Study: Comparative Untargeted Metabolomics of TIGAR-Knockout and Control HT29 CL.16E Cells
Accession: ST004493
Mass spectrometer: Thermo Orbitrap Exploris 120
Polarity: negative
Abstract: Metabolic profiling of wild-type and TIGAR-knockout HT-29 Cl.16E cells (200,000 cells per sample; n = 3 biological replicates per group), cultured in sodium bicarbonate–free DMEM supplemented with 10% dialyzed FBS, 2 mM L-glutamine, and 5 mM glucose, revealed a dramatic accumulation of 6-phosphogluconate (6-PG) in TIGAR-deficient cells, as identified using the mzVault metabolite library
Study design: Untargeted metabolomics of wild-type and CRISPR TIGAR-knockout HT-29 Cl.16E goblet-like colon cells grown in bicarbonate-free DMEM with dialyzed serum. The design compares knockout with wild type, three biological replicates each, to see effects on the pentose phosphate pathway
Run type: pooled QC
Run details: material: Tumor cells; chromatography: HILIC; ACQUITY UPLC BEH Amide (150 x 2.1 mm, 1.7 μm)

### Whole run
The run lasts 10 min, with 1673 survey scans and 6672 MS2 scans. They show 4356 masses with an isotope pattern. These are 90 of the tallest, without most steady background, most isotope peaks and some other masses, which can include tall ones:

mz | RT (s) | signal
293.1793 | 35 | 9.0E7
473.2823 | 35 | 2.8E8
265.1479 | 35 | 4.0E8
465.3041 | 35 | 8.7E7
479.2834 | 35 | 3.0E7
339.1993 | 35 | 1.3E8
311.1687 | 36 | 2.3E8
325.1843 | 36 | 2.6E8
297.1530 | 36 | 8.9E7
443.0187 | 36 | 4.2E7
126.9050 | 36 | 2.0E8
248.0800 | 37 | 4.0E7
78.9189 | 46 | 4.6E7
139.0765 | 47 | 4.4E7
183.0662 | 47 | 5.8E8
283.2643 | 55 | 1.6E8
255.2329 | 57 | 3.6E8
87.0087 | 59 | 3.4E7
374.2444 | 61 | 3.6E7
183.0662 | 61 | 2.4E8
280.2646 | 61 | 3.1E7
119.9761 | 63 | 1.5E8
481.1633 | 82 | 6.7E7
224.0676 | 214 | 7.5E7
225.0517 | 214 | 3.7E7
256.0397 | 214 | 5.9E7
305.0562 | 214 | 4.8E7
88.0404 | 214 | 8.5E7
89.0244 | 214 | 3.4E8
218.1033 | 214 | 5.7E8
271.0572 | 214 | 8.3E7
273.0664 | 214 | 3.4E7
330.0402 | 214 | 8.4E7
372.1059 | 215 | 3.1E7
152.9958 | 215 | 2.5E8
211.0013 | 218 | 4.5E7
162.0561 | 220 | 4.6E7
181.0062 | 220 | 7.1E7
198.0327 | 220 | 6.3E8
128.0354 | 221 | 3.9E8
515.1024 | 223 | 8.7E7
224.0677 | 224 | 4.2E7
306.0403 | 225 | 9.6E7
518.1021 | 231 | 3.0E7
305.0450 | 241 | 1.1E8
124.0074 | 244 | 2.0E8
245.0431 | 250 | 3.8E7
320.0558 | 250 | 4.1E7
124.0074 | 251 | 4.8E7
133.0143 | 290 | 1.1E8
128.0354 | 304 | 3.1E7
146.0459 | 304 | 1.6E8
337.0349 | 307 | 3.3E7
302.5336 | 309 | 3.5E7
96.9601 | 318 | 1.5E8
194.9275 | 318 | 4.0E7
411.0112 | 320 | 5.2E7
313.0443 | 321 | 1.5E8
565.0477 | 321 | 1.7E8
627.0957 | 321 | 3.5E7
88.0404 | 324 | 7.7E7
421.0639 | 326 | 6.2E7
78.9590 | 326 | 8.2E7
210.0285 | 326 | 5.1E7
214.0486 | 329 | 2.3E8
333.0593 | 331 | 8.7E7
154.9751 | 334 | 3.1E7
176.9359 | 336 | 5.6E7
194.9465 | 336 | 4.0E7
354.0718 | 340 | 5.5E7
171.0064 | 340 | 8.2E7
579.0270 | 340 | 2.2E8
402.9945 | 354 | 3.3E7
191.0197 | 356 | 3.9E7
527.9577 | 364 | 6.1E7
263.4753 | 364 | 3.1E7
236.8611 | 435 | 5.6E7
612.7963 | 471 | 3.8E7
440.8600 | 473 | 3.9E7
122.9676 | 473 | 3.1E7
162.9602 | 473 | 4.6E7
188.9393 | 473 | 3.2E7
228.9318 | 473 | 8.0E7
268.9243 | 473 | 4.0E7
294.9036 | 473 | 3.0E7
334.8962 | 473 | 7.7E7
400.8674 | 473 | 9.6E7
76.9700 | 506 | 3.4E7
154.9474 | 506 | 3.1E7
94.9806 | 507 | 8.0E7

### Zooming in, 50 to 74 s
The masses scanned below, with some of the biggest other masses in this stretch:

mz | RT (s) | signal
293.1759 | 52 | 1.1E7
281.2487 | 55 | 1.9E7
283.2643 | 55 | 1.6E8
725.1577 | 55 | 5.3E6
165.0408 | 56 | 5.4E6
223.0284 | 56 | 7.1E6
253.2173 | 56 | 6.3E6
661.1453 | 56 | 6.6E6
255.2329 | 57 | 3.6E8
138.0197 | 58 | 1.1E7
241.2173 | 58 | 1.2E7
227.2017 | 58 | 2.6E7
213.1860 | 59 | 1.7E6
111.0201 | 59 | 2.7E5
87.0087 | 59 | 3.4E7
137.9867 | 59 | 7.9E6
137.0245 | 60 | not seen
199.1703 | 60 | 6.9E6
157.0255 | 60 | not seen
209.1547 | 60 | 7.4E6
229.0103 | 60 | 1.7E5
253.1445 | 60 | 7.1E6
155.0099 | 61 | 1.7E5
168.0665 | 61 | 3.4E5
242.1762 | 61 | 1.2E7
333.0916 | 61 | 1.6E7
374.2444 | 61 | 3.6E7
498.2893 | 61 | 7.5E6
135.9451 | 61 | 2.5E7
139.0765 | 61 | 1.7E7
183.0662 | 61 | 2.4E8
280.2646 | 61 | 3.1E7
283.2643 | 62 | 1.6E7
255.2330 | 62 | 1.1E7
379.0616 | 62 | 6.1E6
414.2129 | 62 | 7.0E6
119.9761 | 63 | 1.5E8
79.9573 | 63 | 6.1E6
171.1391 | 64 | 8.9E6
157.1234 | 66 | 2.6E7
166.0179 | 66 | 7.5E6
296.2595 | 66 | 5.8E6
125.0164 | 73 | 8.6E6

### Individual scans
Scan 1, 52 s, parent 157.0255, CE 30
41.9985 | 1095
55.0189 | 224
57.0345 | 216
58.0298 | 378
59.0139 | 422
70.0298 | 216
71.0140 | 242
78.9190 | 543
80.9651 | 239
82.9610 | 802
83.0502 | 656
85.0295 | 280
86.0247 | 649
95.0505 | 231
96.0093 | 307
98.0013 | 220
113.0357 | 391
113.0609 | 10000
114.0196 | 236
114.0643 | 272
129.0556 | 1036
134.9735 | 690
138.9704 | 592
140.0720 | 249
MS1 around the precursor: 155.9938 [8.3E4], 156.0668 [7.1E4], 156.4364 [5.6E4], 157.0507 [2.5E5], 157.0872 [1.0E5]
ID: Ion formula C5H5N2O4-; adduct and structure open. Much of the strong signal is not assigned to this ion.

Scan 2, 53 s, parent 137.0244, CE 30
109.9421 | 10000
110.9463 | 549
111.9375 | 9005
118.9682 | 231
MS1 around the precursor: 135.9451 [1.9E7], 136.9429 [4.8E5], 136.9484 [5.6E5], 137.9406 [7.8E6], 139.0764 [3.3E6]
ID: Likely formula C7H6O3 ([M-H]-, ion C7H5O3-). Much of the strong signal is not assigned to this ion.

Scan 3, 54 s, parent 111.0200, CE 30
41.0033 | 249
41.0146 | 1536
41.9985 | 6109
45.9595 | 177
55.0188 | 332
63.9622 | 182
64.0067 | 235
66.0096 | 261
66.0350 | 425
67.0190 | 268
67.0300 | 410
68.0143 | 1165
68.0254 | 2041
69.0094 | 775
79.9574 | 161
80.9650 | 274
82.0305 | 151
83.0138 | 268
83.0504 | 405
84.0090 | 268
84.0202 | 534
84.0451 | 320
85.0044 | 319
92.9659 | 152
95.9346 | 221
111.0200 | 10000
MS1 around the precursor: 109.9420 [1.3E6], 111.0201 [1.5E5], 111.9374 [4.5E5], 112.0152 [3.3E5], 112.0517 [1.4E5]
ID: Likely formula C4H4N2O2 ([M-H]-, ion C4H3N2O2-). Estimated probability 0.98.
Possible structures for C4H4N2O2 [M-H]- (probability): Uracil, O=c1cc[nH]c(=O)[nH]1 0.19; 4-hydroxy-1H-pyrimidin-6-one, O=c1cc(O)nc[nH]1 0.11; none of these 0.70
Annotated peaks: 41.0033 C2HO- (loss of C2H2N2O); 41.9985 CNO- (loss of C3H3NO); 55.0188 C3H3O- (loss of CN2O); 67.0300 C3H3N2- (loss of CO2); 68.0143 C3H2NO- (loss of HNCO); 69.0094 C2HN2O- (loss of C2H2O); 84.0090 C3H2NO2- (loss of HCN); 85.0044 C2HN2O2- (loss of C2H2); 111.0200 precursor

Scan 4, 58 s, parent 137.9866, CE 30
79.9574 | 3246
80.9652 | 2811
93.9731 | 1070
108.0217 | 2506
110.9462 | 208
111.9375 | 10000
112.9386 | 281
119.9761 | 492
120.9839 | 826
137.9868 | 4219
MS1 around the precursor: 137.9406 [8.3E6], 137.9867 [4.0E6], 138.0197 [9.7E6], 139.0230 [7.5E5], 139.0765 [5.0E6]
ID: Likely inorganic or metal-containing ion. Estimated probability 0.80. The spectrum may be mixed.

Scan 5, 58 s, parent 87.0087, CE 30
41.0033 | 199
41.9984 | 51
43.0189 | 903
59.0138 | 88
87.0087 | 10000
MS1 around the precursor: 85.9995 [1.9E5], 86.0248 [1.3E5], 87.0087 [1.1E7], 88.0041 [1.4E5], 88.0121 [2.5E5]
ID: Ion formula C3H3O3-; adduct and structure open. Estimated probability 1.00.
Annotated peaks: 41.0033 C2HO- (loss of CH2O2); 43.0189 C2H3O- (loss of CO2); 59.0138 C2H3O2- (loss of CO); 87.0087 precursor

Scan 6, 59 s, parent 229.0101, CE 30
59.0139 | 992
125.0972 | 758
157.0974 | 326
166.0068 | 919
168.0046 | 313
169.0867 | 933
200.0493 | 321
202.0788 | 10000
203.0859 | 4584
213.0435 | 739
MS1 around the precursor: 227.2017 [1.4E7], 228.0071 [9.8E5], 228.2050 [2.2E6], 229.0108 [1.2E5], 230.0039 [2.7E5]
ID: Tentative composition C7H5N2O7-. This ion alone may not settle the call. The spectrum may be mixed.

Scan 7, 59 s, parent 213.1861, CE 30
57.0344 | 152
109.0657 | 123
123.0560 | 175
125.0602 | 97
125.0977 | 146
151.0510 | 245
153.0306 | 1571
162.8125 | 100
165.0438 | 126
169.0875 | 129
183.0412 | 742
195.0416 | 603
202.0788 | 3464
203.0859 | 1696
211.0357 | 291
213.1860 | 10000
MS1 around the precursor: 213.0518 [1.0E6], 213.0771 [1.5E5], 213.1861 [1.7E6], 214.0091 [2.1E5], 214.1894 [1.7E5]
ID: Likely formula C13H26O2 ([M-H]-, ion C13H25O2-).

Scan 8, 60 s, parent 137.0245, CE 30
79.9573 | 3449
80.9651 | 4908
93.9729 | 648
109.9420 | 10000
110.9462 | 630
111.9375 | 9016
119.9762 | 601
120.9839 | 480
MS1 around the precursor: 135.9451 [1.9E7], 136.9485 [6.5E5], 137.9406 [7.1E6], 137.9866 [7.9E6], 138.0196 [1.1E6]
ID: Tentative composition C7H5O3-. Much of the strong signal is not assigned to this ion.

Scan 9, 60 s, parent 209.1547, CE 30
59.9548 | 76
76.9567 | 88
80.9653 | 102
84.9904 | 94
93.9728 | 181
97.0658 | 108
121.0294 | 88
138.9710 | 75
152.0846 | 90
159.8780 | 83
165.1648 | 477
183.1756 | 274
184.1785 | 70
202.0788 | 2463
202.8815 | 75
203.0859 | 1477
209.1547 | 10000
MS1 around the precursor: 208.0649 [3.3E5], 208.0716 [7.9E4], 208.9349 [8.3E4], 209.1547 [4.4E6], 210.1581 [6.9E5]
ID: Ion formula C13H21O2-; adduct and structure open. May be an in-source fragment.

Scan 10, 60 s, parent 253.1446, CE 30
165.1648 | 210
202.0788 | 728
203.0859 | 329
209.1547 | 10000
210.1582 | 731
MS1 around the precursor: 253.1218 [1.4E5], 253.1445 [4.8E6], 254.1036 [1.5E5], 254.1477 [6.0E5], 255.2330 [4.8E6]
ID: [M-H]- of C14H22O4, probably C=C1C(=O)OC(CCCCCCCC)C1C(=O)O. Estimated probability 0.81.
Possible structures for C14H22O4 [M-H]- (probability): C=C1C(=O)OC(CCCCCCCC)C1C(=O)O 0.81; none of these 0.19
Annotated peaks: 209.1547 C13H21O2- (loss of CO2)

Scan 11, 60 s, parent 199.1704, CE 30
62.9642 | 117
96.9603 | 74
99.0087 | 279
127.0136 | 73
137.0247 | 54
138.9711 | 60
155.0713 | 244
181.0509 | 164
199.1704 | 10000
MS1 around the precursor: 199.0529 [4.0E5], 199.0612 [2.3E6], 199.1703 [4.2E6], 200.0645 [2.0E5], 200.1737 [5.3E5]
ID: Ion formula C12H23O2-; adduct and structure open.

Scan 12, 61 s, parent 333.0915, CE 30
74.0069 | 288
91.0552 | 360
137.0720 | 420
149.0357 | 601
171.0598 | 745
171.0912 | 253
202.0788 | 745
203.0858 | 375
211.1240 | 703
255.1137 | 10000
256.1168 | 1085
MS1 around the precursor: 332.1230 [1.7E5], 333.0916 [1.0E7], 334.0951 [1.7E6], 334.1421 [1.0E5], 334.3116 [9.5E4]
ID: Likely formula C16H18N2O4S ([M-H]-, ion C16H17N2O4S-). Estimated probability 0.96.
Possible structures for C16H18N2O4S [M-H]- (probability): benzylpenicillenic acid, CC(C)(S)C(NC=C1N=C(Cc2ccccc2)OC1=O)C(=O)O 0.35; Penicillin G, CC1(C)SC2C(NC(=O)Cc3ccccc3)C(=O)N2C1C(=O)O 0.19; benzylpenillic acid, CC1(C)SC2C(C(=O)O)N=C(Cc3ccccc3)N2C1C(=O)O 0.06; CC1(C)SC(C2N=C(Cc3ccccc3)OC2=O)NC1C(=O)O 0.04; none of these 0.36
Annotated peaks: 137.0720 C7H9N2O- (loss of C9H8O3S); 149.0357 C7H5N2O2- (loss of C9H12O2S); 171.0598 C7H11N2OS- (loss of C9H6O3); 211.1240 C14H15N2- (loss of C2H2O4S); 255.1137 C15H15N2O2- (loss of CH2O2S)

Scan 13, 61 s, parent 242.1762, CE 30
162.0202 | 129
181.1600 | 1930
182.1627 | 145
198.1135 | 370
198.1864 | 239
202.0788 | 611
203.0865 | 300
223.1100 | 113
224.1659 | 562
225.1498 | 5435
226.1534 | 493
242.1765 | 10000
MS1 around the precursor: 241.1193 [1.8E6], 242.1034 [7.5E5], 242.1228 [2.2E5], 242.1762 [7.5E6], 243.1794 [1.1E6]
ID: Likely formula C13H25NO3 ([M-H]-, ion C13H24NO3-). Estimated probability 0.95. Class: Fatty Acyls.
Possible structures for C13H25NO3 [M-H]- (probability): 13-amino-13-oxotridecanoic acid, NC(=O)CCCCCCCCCCCC(=O)O (in silico) 0.18; none of these 0.82
Annotated peaks: 181.1600 C12H21O- (loss of CH3NO2); 198.1135 C10H16NO3- (loss of C3H8); 198.1864 C12H24NO- (loss of CO2); 224.1659 C13H22NO2- (loss of H2O); 225.1498 C13H21O3- (loss of NH3); 242.1765 precursor

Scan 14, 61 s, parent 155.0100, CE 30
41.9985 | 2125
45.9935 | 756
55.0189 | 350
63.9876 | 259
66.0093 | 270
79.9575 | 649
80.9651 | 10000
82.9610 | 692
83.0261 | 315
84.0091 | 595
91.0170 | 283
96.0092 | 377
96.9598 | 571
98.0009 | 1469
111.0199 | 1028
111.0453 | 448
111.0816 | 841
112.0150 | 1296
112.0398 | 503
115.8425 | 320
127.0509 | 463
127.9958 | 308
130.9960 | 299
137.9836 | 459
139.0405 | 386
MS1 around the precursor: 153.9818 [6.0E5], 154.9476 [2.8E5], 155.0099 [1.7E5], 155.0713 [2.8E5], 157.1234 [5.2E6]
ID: Likely inorganic or metal-containing ion. Estimated probability 0.80. The spectrum may be mixed.

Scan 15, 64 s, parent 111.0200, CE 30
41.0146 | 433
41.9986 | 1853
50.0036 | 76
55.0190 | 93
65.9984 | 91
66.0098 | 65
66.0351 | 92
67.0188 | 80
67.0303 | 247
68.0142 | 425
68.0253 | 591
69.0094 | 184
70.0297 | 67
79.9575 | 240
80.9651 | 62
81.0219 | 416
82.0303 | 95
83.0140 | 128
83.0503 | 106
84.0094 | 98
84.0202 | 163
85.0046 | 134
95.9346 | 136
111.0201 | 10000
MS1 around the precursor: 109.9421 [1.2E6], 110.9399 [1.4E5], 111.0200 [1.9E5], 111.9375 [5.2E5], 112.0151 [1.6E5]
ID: Ion formula C4H3N2O2-; adduct and structure open. Estimated probability 1.00.
Annotated peaks: 41.9986 CNO- (loss of C3H3NO); 50.0036 C3N- (loss of CH3NO2); 55.0190 C3H3O- (loss of CN2O); 65.9984 C3NO- (loss of CH3NO); 67.0303 C3H3N2- (loss of CO2); 68.0142 C3H2NO- (loss of HNCO); 69.0094 C2HN2O- (loss of C2H2O); 84.0094 C3H2NO2- (loss of HCN); 85.0046 C2HN2O2- (loss of C2H2); 111.0201 precursor

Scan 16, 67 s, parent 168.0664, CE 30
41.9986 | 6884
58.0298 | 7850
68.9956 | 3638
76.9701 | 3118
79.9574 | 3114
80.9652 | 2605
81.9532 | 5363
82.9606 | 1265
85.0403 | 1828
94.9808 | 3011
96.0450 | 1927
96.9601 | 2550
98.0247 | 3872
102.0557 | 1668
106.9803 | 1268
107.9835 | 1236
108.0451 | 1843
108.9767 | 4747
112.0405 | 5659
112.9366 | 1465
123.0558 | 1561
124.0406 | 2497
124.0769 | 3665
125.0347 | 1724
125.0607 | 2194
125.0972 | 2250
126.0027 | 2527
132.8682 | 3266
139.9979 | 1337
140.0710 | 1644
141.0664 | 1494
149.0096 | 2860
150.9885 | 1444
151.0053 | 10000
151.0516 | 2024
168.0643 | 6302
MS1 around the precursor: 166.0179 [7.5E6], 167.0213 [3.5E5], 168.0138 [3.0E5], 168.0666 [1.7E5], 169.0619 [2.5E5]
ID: Tentative composition C8H10NO3-. This scan alone may not settle the call. The spectrum may be mixed.

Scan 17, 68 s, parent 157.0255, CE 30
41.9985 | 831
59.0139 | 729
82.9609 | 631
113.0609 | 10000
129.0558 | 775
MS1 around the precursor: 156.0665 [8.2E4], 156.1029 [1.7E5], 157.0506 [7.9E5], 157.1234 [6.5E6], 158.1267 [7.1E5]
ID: Tentative composition C5H5N2O4-.

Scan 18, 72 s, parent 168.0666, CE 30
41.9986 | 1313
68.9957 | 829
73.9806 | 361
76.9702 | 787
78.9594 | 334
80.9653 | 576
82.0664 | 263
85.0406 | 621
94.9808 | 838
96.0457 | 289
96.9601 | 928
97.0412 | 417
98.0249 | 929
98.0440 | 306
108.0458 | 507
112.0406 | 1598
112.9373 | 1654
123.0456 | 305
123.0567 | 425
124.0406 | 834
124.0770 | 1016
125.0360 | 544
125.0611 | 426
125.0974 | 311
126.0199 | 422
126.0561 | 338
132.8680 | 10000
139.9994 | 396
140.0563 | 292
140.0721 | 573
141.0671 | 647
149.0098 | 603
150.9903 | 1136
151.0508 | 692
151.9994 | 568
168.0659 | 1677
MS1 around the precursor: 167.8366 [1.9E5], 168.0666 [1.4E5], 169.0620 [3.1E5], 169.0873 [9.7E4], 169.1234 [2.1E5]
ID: Tentative composition C8H10NO3-. Much of the strong signal is not assigned to this ion. The spectrum may be mixed.

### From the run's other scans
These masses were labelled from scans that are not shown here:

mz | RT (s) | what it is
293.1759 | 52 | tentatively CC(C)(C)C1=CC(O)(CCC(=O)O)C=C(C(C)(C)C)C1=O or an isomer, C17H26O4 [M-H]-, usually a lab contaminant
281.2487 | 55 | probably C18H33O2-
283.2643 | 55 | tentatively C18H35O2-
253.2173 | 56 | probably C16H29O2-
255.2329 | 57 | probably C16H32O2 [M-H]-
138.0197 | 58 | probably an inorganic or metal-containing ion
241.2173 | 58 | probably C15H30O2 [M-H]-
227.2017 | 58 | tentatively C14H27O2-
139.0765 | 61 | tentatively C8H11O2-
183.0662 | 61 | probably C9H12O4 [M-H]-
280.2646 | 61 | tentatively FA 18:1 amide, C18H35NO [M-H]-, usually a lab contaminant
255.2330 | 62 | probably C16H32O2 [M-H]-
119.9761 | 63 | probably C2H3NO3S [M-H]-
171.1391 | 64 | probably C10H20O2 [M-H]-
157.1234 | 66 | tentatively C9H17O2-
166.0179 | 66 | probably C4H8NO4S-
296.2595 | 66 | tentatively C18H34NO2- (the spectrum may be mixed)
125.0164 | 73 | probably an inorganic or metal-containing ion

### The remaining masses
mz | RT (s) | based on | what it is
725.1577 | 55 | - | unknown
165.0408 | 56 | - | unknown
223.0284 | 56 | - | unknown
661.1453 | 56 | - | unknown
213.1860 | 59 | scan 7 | probably C13H26O2 [M-H]-
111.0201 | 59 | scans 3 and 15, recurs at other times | probably C4H4N2O2 [M-H]- (perhaps background, or a peak's tail)
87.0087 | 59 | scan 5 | C3H3O3-
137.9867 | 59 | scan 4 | probably an inorganic or metal-containing ion
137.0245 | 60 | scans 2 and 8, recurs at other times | probably C7H6O3 [M-H]- (the spectrum may be mixed) (not in the survey scan, so doubtful) (perhaps background, or a peak's tail)
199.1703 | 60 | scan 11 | probably C12H23O2-
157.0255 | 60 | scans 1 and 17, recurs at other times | probably C5H5N2O4- (the spectrum may be mixed) (not in the survey scan, so doubtful) (perhaps background, or a peak's tail)
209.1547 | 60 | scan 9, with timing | C13H21O2-, probably an in-source fragment of the molecule that gives 253.1445 (likely C=C1C(=O)OC(CCCCCCCC)C1C(=O)O)
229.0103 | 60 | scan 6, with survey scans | probably an isotope peak of 228.0070, and not the ion that its scan alone suggests
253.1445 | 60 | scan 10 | likely C=C1C(=O)OC(CCCCCCCC)C1C(=O)O, C14H22O4 [M-H]-
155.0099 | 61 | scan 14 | probably an inorganic or metal-containing ion
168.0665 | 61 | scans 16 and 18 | tentatively C8H10NO3- (the spectrum may be mixed)
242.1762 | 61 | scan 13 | probably C13H25NO3 [M-H]-
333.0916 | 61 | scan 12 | probably C16H18N2O4S [M-H]-
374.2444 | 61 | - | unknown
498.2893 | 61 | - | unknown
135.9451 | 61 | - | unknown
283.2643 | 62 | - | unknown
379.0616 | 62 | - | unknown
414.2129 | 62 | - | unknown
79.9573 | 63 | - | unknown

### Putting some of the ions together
- At 60 s, 2 masses probably come from one molecule, likely C=C1C(=O)OC(CCCCCCCC)C1C(=O)O (C14H22O4): 253.1445 [M-H]- and 209.1547 fragment.